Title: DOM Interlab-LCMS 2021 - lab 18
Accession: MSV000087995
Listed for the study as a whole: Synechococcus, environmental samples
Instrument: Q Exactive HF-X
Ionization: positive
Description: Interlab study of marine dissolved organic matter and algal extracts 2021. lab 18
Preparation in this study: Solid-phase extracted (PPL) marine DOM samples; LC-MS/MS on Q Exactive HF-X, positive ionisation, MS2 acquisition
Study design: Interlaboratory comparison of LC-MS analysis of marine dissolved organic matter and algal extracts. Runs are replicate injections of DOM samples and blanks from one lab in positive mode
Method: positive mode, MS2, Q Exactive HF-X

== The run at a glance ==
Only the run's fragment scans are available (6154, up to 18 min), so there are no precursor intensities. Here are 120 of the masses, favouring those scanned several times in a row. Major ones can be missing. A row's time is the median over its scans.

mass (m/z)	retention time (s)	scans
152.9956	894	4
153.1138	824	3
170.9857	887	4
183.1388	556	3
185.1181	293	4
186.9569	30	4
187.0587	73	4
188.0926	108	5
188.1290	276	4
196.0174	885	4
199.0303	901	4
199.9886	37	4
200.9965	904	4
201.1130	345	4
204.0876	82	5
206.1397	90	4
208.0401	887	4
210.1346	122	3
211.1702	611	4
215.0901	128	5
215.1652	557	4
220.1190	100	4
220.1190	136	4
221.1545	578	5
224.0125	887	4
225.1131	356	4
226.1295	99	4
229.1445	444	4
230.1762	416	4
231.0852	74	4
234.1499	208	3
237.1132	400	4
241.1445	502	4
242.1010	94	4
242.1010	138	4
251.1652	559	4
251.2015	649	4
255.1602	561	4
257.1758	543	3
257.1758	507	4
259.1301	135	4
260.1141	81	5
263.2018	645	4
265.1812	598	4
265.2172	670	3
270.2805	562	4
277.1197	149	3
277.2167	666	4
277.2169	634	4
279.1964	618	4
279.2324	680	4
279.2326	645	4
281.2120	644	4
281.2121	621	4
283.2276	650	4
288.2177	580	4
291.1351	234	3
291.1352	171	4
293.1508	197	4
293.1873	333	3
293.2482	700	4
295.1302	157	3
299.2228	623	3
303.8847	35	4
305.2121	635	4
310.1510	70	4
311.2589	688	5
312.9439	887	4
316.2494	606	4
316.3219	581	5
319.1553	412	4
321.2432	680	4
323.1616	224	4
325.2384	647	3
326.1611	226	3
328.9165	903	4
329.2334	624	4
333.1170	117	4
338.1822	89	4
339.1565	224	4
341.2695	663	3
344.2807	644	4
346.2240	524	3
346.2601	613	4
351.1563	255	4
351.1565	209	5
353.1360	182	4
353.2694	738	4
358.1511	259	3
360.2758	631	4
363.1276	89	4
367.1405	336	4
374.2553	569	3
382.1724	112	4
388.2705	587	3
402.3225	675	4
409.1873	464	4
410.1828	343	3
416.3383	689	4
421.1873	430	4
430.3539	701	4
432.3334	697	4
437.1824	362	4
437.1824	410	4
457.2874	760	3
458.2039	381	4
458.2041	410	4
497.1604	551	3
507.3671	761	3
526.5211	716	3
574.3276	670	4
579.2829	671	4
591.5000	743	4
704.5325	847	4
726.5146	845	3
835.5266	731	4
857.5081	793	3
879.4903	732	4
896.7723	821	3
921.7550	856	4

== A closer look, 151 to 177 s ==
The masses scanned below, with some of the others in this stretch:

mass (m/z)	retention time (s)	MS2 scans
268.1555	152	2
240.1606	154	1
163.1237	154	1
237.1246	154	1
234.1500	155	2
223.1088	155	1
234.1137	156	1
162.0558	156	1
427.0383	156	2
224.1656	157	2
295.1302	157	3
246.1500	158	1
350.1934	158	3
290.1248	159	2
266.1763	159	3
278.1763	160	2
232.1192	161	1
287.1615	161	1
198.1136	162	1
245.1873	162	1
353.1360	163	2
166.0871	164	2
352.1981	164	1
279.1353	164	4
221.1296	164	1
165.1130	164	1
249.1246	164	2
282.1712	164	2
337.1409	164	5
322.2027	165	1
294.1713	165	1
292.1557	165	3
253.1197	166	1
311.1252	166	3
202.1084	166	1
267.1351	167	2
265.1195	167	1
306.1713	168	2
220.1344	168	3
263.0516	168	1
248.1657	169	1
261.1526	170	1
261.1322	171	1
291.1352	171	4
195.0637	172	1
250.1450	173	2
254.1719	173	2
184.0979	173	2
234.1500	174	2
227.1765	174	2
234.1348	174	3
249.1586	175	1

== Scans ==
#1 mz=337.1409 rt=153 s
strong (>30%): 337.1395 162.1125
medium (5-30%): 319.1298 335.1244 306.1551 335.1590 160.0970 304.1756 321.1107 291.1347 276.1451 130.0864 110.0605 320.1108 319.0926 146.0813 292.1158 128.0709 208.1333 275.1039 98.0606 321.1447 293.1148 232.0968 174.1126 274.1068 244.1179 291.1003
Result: Best ion formula, uncertain: C16H21N2O6+. Estimated probability 0.73.
Annotated peaks:
337.1395 C16H21N2O6+ (precursor)
321.1107 C15H17N2O6+ loss of CH4
319.1298 C16H19N2O5+ loss of H2O
293.1148 C14H17N2O5+ loss of C2H4O
291.1347 C15H19N2O4+ loss of CH2O2
275.1039 C14H15N2O4+ loss of C2H6O2
274.1068 C15H16NO4+ loss of CH5NO2
244.1179 C11H18NO5+ loss of C5H3NO
232.0968 C13H14NO3+ loss of C3H7NO3
208.1333 C12H18NO2+ loss of C4H3NO4
174.1126 C8H16NO3+ loss of C8H5NO3
162.1125 C7H16NO3+ loss of C9H5NO3
160.0970 C7H14NO3+ loss of C9H7NO3
146.0813 C6H12NO3+ loss of C10H9NO3
130.0864 C6H12NO2+
128.0709 C6H10NO2+
110.0605 C6H8NO+
98.0606 C5H8NO+

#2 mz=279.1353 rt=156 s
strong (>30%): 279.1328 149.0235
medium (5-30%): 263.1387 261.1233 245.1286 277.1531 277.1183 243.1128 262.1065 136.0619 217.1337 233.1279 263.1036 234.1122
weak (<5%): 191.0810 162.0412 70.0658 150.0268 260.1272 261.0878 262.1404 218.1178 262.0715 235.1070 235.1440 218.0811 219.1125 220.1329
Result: Composition C14H19N2O4+; not identified further. Estimated probability 0.98.
Annotated peaks:
279.1328 C14H19N2O4+ (precursor)
263.1036 C13H15N2O4+ loss of CH4
262.1065 C14H16NO4+ loss of NH3
261.1233 C14H17N2O3+ loss of H2O
243.1128 C14H15N2O2+ loss of 2 H2O
235.1440 C13H19N2O2+ loss of CO2
235.1070 C12H15N2O3+ loss of C2H4O
234.1122 C13H16NO3+ loss of CH3NO
233.1279 C13H17N2O2+ loss of CH2O2
220.1329 C13H18NO2+ loss of CHNO2
219.1125 C12H15N2O2+ loss of C2H4O2
218.1178 C13H16NO2+ loss of CH3NO2
218.0811 C12H12NO3+ loss of C2H7NO
217.1337 C13H17N2O+ loss of CH2O3
191.0810 C10H11N2O2+ loss of C4H8O2
149.0235 C8H5O3+ loss of C6H14N2O
70.0658 C4H8N+

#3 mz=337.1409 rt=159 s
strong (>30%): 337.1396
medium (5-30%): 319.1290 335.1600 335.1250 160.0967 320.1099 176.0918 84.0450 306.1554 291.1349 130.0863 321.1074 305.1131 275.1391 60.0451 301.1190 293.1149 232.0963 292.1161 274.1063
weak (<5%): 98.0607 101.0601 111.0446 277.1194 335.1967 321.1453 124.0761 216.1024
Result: Composition C16H21N2O6+; not identified further. Estimated probability 0.91.
Annotated peaks:
337.1396 C16H21N2O6+ (precursor)
321.1074 C15H17N2O6+ loss of CH4
319.1290 C16H19N2O5+ loss of H2O
305.1131 C15H17N2O5+ loss of CH4O
301.1190 C16H17N2O4+ loss of 2 H2O
293.1149 C14H17N2O5+ loss of C2H4O
291.1349 C15H19N2O4+ loss of CH2O2
277.1194 C14H17N2O4+ loss of C2H4O2
275.1391 C15H19N2O3+ loss of CH2O3
232.0963 C13H14NO3+ loss of C3H7NO3
216.1024 C13H14NO2+ loss of C3H7NO4
176.0918 C7H14NO4+ loss of C9H7NO2
160.0967 C7H14NO3+ loss of C9H7NO3
130.0863 C6H12NO2+
124.0761 C7H10NO+
111.0446 C6H7O2+
101.0601 C5H9O2+
98.0607 C5H8NO+
84.0450 C4H6NO+
60.0451 C2H6NO+

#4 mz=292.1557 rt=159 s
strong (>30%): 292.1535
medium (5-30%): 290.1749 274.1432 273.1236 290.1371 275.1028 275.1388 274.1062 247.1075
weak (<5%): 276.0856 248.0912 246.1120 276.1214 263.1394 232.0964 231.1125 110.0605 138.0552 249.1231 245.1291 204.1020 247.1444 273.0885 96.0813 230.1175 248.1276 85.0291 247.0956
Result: Small ions: 110.0605 C6H8NO+, 96.0813 C6H10N+, 85.0291 C4H5O2+.

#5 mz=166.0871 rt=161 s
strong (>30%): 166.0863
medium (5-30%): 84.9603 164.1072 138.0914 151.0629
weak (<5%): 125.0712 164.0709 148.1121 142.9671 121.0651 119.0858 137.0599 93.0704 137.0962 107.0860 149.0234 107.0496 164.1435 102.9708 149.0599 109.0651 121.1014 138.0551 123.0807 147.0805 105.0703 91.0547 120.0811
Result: Composition C9H12NO2+; not identified further.

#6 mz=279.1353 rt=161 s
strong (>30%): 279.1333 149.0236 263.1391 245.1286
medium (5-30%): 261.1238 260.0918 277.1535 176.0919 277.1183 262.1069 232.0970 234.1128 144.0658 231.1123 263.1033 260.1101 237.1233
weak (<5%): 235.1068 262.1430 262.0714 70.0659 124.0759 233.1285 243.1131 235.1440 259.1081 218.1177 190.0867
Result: Composition C14H19N2O4+; not identified further.

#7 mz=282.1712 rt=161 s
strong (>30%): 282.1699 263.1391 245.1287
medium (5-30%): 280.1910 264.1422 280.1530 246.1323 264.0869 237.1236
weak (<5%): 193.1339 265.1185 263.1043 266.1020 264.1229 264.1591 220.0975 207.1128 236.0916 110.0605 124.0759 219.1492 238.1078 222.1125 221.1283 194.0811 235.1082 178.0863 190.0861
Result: Best ion formula, uncertain: C15H24NO4+.

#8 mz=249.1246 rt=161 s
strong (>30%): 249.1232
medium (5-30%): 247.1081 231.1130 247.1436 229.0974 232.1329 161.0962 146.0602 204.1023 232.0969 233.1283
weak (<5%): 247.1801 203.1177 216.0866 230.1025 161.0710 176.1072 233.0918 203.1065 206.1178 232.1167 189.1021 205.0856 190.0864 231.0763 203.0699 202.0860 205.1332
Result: Ion C13H17N2O3+, likely [M+H]+ of C13H16N2O3; structure open.

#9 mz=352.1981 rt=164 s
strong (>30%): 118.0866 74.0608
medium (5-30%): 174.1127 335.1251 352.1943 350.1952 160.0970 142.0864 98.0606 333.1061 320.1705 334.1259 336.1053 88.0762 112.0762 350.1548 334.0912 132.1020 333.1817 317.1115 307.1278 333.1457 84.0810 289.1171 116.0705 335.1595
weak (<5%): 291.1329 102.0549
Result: Best ion formula, uncertain: C15H30NO8+. A better scan would help confirm this. Estimated probability 0.61.
Annotated peaks:
352.1943 C15H30NO8+ (precursor)
320.1705 C14H26NO7+ loss of CH4O
174.1127 C8H16NO3+ loss of C7H14O5
160.0970 C7H14NO3+ loss of C8H16O5
142.0864 C7H12NO2+
132.1020 C6H14NO2+
118.0866 C5H12NO2+
116.0705 C5H10NO2+
112.0762 C6H10NO+
102.0549 C4H8NO2+
98.0606 C5H8NO+
88.0762 C4H10NO+
84.0810 C5H10N+
74.0608 C3H8NO+

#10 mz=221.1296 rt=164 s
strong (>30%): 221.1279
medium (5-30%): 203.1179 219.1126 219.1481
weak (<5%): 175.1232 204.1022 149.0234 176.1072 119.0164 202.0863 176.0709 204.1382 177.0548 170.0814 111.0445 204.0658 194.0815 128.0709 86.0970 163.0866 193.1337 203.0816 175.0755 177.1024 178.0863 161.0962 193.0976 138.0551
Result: Composition C12H17N2O2+; not identified further. Estimated probability 0.98.
Annotated peaks:
221.1279 C12H17N2O2+ (precursor)
204.1022 C12H14NO2+ loss of NH3
203.1179 C12H15N2O+ loss of H2O
193.1337 C11H17N2O+ loss of CO
193.0976 C10H13N2O2+ loss of C2H4
178.0863 C10H12NO2+ loss of C2H5N
177.1024 C10H13N2O+ loss of C2H4O
176.1072 C11H14NO+ loss of CH3NO
176.0709 C10H10NO2+ loss of C2H7N
175.1232 C11H15N2+ loss of CH2O2
175.0755 C11H11O2+ loss of CH6N2
163.0866 C9H11N2O+ loss of C3H6O
161.0962 C11H13O+ loss of CH4N2O
138.0551 C7H8NO2+ loss of C5H9N
128.0709 C6H10NO2+ loss of C6H7N
111.0445 C6H7O2+ loss of C6H10N2
86.0970 C5H12N+ loss of C7H5NO2

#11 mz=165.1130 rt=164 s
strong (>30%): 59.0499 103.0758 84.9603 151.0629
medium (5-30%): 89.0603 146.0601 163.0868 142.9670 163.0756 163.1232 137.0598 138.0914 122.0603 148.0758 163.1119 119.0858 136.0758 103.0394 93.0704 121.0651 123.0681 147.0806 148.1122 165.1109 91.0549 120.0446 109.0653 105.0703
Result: Ion C7H17O4+, likely [M+H]+ of C7H16O4; structure open.

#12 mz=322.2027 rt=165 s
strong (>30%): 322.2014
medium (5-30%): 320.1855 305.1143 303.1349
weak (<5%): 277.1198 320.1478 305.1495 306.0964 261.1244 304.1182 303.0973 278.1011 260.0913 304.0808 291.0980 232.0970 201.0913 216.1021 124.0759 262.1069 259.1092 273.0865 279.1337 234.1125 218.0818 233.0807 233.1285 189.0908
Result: Best ion formula, uncertain: C18H28NO4+. This spectrum alone may not be enough to confirm it.

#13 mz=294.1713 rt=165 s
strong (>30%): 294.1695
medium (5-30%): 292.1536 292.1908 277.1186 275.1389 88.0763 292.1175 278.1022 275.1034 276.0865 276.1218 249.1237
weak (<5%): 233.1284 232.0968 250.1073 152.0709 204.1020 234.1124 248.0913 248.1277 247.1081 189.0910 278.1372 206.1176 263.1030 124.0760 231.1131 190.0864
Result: Best ion formula, uncertain: C16H24NO4+. This spectrum alone may not be enough to confirm it.

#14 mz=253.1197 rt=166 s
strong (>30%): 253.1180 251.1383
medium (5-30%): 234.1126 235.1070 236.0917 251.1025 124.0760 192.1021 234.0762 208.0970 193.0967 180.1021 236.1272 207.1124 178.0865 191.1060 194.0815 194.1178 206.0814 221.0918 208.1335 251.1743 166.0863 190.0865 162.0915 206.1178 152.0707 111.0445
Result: Losses from the precursor: NH3 to 236.0917, CH3NO to 208.0970, C2H5NO2 to 178.0865, C5H7NO3 to 124.0760. Small ions: 111.0445 C6H7O2+.

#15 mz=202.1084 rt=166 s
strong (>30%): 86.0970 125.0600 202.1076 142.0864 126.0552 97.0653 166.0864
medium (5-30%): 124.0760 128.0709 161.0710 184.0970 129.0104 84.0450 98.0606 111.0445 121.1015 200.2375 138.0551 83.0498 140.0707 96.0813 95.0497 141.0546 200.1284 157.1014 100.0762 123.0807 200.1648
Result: Composition C9H16NO4+; not identified further. Estimated probability 0.98.
Annotated peaks:
202.1076 C9H16NO4+ (precursor)
184.0970 C9H14NO3+ loss of H2O
166.0864 C9H12NO2+ loss of 2 H2O
142.0864 C7H12NO2+ loss of C2H4O2
141.0546 C7H9O3+ loss of C2H7NO
140.0707 C7H10NO2+ loss of C2H6O2
138.0551 C7H8NO2+
128.0709 C6H10NO2+ loss of C3H6O2
126.0552 C6H8NO2+ loss of C3H8O2
125.0600 C7H9O2+ loss of C2H7NO2
124.0760 C7H10NO+ loss of C2H6O3
123.0807 C8H11O+ loss of CH5NO3
111.0445 C6H7O2+ loss of C3H9NO2
100.0762 C5H10NO+ loss of C4H6O3
98.0606 C5H8NO+ loss of C4H8O3
97.0653 C6H9O+ loss of C3H7NO3
96.0813 C6H10N+ loss of C3H6O4
95.0497 C6H7O+ loss of C3H9NO3
86.0970 C5H12N+ loss of C4H4O4
84.0450 C4H6NO+ loss of C5H10O3
83.0498 C5H7O+ loss of C4H9NO3

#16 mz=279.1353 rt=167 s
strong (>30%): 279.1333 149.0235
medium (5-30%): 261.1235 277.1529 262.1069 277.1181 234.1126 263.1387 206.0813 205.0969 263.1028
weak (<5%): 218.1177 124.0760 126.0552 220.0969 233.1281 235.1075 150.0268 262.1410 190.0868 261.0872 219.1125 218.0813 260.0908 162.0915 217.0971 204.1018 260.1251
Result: Composition C14H19N2O4+; not identified further. Estimated probability 0.98.
Annotated peaks:
279.1333 C14H19N2O4+ (precursor)
263.1028 C13H15N2O4+ loss of CH4
262.1069 C14H16NO4+ loss of NH3
261.1235 C14H17N2O3+ loss of H2O
235.1075 C12H15N2O3+ loss of C2H4O
234.1126 C13H16NO3+ loss of CH3NO
233.1281 C13H17N2O2+ loss of CH2O2
220.0969 C12H14NO3+ loss of C2H5NO
219.1125 C12H15N2O2+ loss of C2H4O2
218.1177 C13H16NO2+ loss of CH3NO2
218.0813 C12H12NO3+ loss of C2H7NO
217.0971 C12H13N2O2+ loss of C2H6O2
206.0813 C11H12NO3+ loss of C3H7NO
205.0969 C11H13N2O2+ loss of C3H6O2
204.1018 C12H14NO2+ loss of C2H5NO2
190.0868 C11H12NO2+ loss of C3H7NO2
162.0915 C10H12NO+ loss of C4H7NO3
149.0235 C8H5O3+ loss of C6H14N2O
126.0552 C6H8NO2+ loss of C8H11NO2
124.0760 C7H10NO+ loss of C7H9NO3

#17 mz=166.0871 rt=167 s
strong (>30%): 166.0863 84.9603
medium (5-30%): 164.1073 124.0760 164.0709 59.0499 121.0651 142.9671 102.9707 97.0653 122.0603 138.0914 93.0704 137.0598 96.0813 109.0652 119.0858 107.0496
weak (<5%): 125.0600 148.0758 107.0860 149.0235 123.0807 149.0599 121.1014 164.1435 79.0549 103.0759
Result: Composition C9H12NO2+; not identified further. Estimated probability 1.00.
Structure candidates for C9H11NO2 [M+H]+, most likely first:
Phenylalanine, NC(Cc1ccccc1)C(=O)O, p=8%
Methacetin, COc1ccc(NC(C)=O)cc1, p=4%
O=C1CCC2=C(CCCC2=O)N1, p=4%
5,6,7,8-tetrahydro-1H-quinoline-2,4-dione, O=C1CC(=O)C2=C(CCCC2)N1, p=3%
none of these, p=81%
Annotated peaks:
166.0863 C9H12NO2+ (precursor)
149.0599 C9H9O2+ loss of NH3
148.0758 C9H10NO+ loss of H2O
138.0914 C8H12NO+ loss of CO
137.0598 C8H9O2+ loss of CH3N
125.0600 C7H9O2+ loss of C2H3N
124.0760 C7H10NO+ loss of C2H2O
123.0807 C8H11O+ loss of HNCO
122.0603 C7H8NO+ loss of C2H4O
121.0651 C8H9O+ loss of CH3NO
109.0652 C7H9O+ loss of C2H3NO
107.0860 C8H11+ loss of CHNO2
107.0496 C7H7O+ loss of C2H5NO
97.0653 C6H9O+ loss of C3H3NO
96.0813 C6H10N+ loss of C3H2O2
93.0704 C7H9+ loss of C2H3NO2
79.0549 C6H7+ loss of C3H5NO2
59.0499 C3H7O+ loss of C6H5NO

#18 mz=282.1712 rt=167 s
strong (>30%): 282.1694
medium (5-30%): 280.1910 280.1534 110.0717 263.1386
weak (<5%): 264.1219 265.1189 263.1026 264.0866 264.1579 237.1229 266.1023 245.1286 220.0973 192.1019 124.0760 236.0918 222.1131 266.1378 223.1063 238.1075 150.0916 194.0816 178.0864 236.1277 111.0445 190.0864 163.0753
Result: Ion C15H24NO4+, likely [M+H]+ of C15H23NO4; structure open.

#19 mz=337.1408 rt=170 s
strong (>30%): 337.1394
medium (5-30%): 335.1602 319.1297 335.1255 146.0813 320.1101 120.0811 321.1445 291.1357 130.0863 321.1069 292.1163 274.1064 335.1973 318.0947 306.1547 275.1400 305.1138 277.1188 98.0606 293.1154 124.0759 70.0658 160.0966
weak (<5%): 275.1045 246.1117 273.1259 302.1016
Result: Composition C16H21N2O6+; not identified further. Estimated probability 0.91.
Annotated peaks:
337.1394 C16H21N2O6+ (precursor)
319.1297 C16H19N2O5+ loss of H2O
305.1138 C15H17N2O5+ loss of CH4O
302.1016 C16H16NO5+ loss of H2O + NH3
293.1154 C14H17N2O5+ loss of C2H4O
291.1357 C15H19N2O4+ loss of CH2O2
277.1188 C14H17N2O4+ loss of C2H4O2
275.1400 C15H19N2O3+ loss of CH2O3
275.1045 C14H15N2O4+ loss of C2H6O2
274.1064 C15H16NO4+ loss of CH5NO2
246.1117 C14H16NO3+ loss of C2H5NO3
160.0966 C7H14NO3+ loss of C9H7NO3
146.0813 C6H12NO3+ loss of C10H9NO3
130.0863 C6H12NO2+
124.0759 C7H10NO+
120.0811 C8H10N+
98.0606 C5H8NO+
70.0658 C4H8N+

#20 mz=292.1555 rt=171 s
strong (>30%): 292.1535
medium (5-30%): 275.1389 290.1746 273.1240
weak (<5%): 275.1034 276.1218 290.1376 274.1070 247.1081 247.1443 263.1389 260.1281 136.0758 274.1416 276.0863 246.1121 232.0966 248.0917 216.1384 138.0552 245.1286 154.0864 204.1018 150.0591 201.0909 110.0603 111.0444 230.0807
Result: Losses from the precursor: CH4O to 260.1281, C2H6O to 246.1121, C3H9NO2 to 201.0909. Small ions: 111.0444 C6H7O2+.

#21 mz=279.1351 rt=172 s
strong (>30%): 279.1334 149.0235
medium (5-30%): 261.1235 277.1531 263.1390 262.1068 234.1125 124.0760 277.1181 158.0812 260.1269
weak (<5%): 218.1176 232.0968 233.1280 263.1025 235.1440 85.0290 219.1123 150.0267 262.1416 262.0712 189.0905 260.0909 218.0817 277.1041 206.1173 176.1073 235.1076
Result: Composition C14H19N2O4+; not identified further. Estimated probability 0.98.
Annotated peaks:
279.1334 C14H19N2O4+ (precursor)
263.1025 C13H15N2O4+ loss of CH4
262.1068 C14H16NO4+ loss of NH3
261.1235 C14H17N2O3+ loss of H2O
235.1440 C13H19N2O2+ loss of CO2
235.1076 C12H15N2O3+ loss of C2H4O
234.1125 C13H16NO3+ loss of CH3NO
233.1280 C13H17N2O2+ loss of CH2O2
232.0968 C13H14NO3+ loss of CH5NO
219.1123 C12H15N2O2+ loss of C2H4O2
218.1176 C13H16NO2+ loss of CH3NO2
218.0817 C12H12NO3+ loss of C2H7NO
206.1173 C12H16NO2+ loss of C2H3NO2
189.0905 C12H13O2+ loss of C2H6N2O2
176.1073 C11H14NO+ loss of C3H5NO3
158.0812 C7H12NO3+ loss of C7H7NO
149.0235 C8H5O3+ loss of C6H14N2O
124.0760 C7H10NO+ loss of C7H9NO3
85.0290 C4H5O2+ loss of C10H14N2O2

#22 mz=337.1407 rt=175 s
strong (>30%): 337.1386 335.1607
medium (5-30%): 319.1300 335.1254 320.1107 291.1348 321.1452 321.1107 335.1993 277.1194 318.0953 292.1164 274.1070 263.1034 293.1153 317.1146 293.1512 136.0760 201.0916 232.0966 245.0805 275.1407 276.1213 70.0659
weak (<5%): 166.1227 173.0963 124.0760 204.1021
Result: Best ion formula, uncertain: C16H21N2O6+. Estimated probability 0.52.
Annotated peaks:
337.1386 C16H21N2O6+ (precursor)
321.1107 C15H17N2O6+ loss of CH4
319.1300 C16H19N2O5+ loss of H2O
293.1512 C15H21N2O4+ loss of CO2
293.1153 C14H17N2O5+ loss of C2H4O
291.1348 C15H19N2O4+ loss of CH2O2
277.1194 C14H17N2O4+ loss of C2H4O2
275.1407 C15H19N2O3+ loss of CH2O3
274.1070 C15H16NO4+ loss of CH5NO2
263.1034 C13H15N2O4+ loss of C3H6O2
245.0805 C14H13O4+ loss of C2H8N2O2
232.0966 C13H14NO3+ loss of C3H7NO3
204.1021 C12H14NO2+ loss of C4H7NO4
201.0916 C13H13O2+ loss of C3H8N2O4
173.0963 C12H13O+ loss of C4H8N2O5
166.1227 C10H16NO+ loss of C6H5NO5
136.0760 C8H10NO+
124.0760 C7H10NO+
70.0659 C4H8N+

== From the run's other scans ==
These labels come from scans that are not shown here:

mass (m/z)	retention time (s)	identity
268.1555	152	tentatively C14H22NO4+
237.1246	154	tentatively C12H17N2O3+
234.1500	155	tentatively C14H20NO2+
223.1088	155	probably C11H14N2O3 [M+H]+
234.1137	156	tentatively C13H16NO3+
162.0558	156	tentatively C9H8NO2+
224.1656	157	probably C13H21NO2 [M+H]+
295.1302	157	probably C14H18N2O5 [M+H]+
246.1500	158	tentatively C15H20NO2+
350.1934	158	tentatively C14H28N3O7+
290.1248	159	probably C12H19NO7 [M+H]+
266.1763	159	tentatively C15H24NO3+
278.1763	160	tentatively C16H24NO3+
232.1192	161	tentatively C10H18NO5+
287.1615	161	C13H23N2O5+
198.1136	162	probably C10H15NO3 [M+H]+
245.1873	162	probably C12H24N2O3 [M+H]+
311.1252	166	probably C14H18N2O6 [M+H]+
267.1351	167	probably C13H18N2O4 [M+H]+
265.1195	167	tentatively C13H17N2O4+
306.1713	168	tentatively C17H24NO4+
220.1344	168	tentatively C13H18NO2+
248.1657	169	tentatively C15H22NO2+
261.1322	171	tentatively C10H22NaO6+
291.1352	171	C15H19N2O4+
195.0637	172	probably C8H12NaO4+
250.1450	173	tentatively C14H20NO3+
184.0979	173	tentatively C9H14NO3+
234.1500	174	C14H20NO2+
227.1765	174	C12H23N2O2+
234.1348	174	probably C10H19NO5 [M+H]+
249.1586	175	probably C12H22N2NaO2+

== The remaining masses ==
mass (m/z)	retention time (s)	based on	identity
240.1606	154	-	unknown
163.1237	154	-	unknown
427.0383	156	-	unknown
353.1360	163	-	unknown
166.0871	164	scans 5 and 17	probably C9H12NO2+
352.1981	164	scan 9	tentatively C15H30NO8+
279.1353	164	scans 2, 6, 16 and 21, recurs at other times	C14H19N2O4+ (perhaps background, or a peak's tail)
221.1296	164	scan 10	C12H17N2O2+
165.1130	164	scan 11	probably C7H16O4 [M+H]+
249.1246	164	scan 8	probably C13H16N2O3 [M+H]+
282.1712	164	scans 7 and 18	probably C15H23NO4 [M+H]+
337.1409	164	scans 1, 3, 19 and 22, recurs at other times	tentatively C16H21N2O6+ (perhaps background, or a peak's tail)
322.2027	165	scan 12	tentatively C18H28NO4+
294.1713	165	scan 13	tentatively C16H24NO4+
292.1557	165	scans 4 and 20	unknown
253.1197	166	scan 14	unknown
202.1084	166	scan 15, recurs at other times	C9H16NO4+ (perhaps background, or a peak's tail)
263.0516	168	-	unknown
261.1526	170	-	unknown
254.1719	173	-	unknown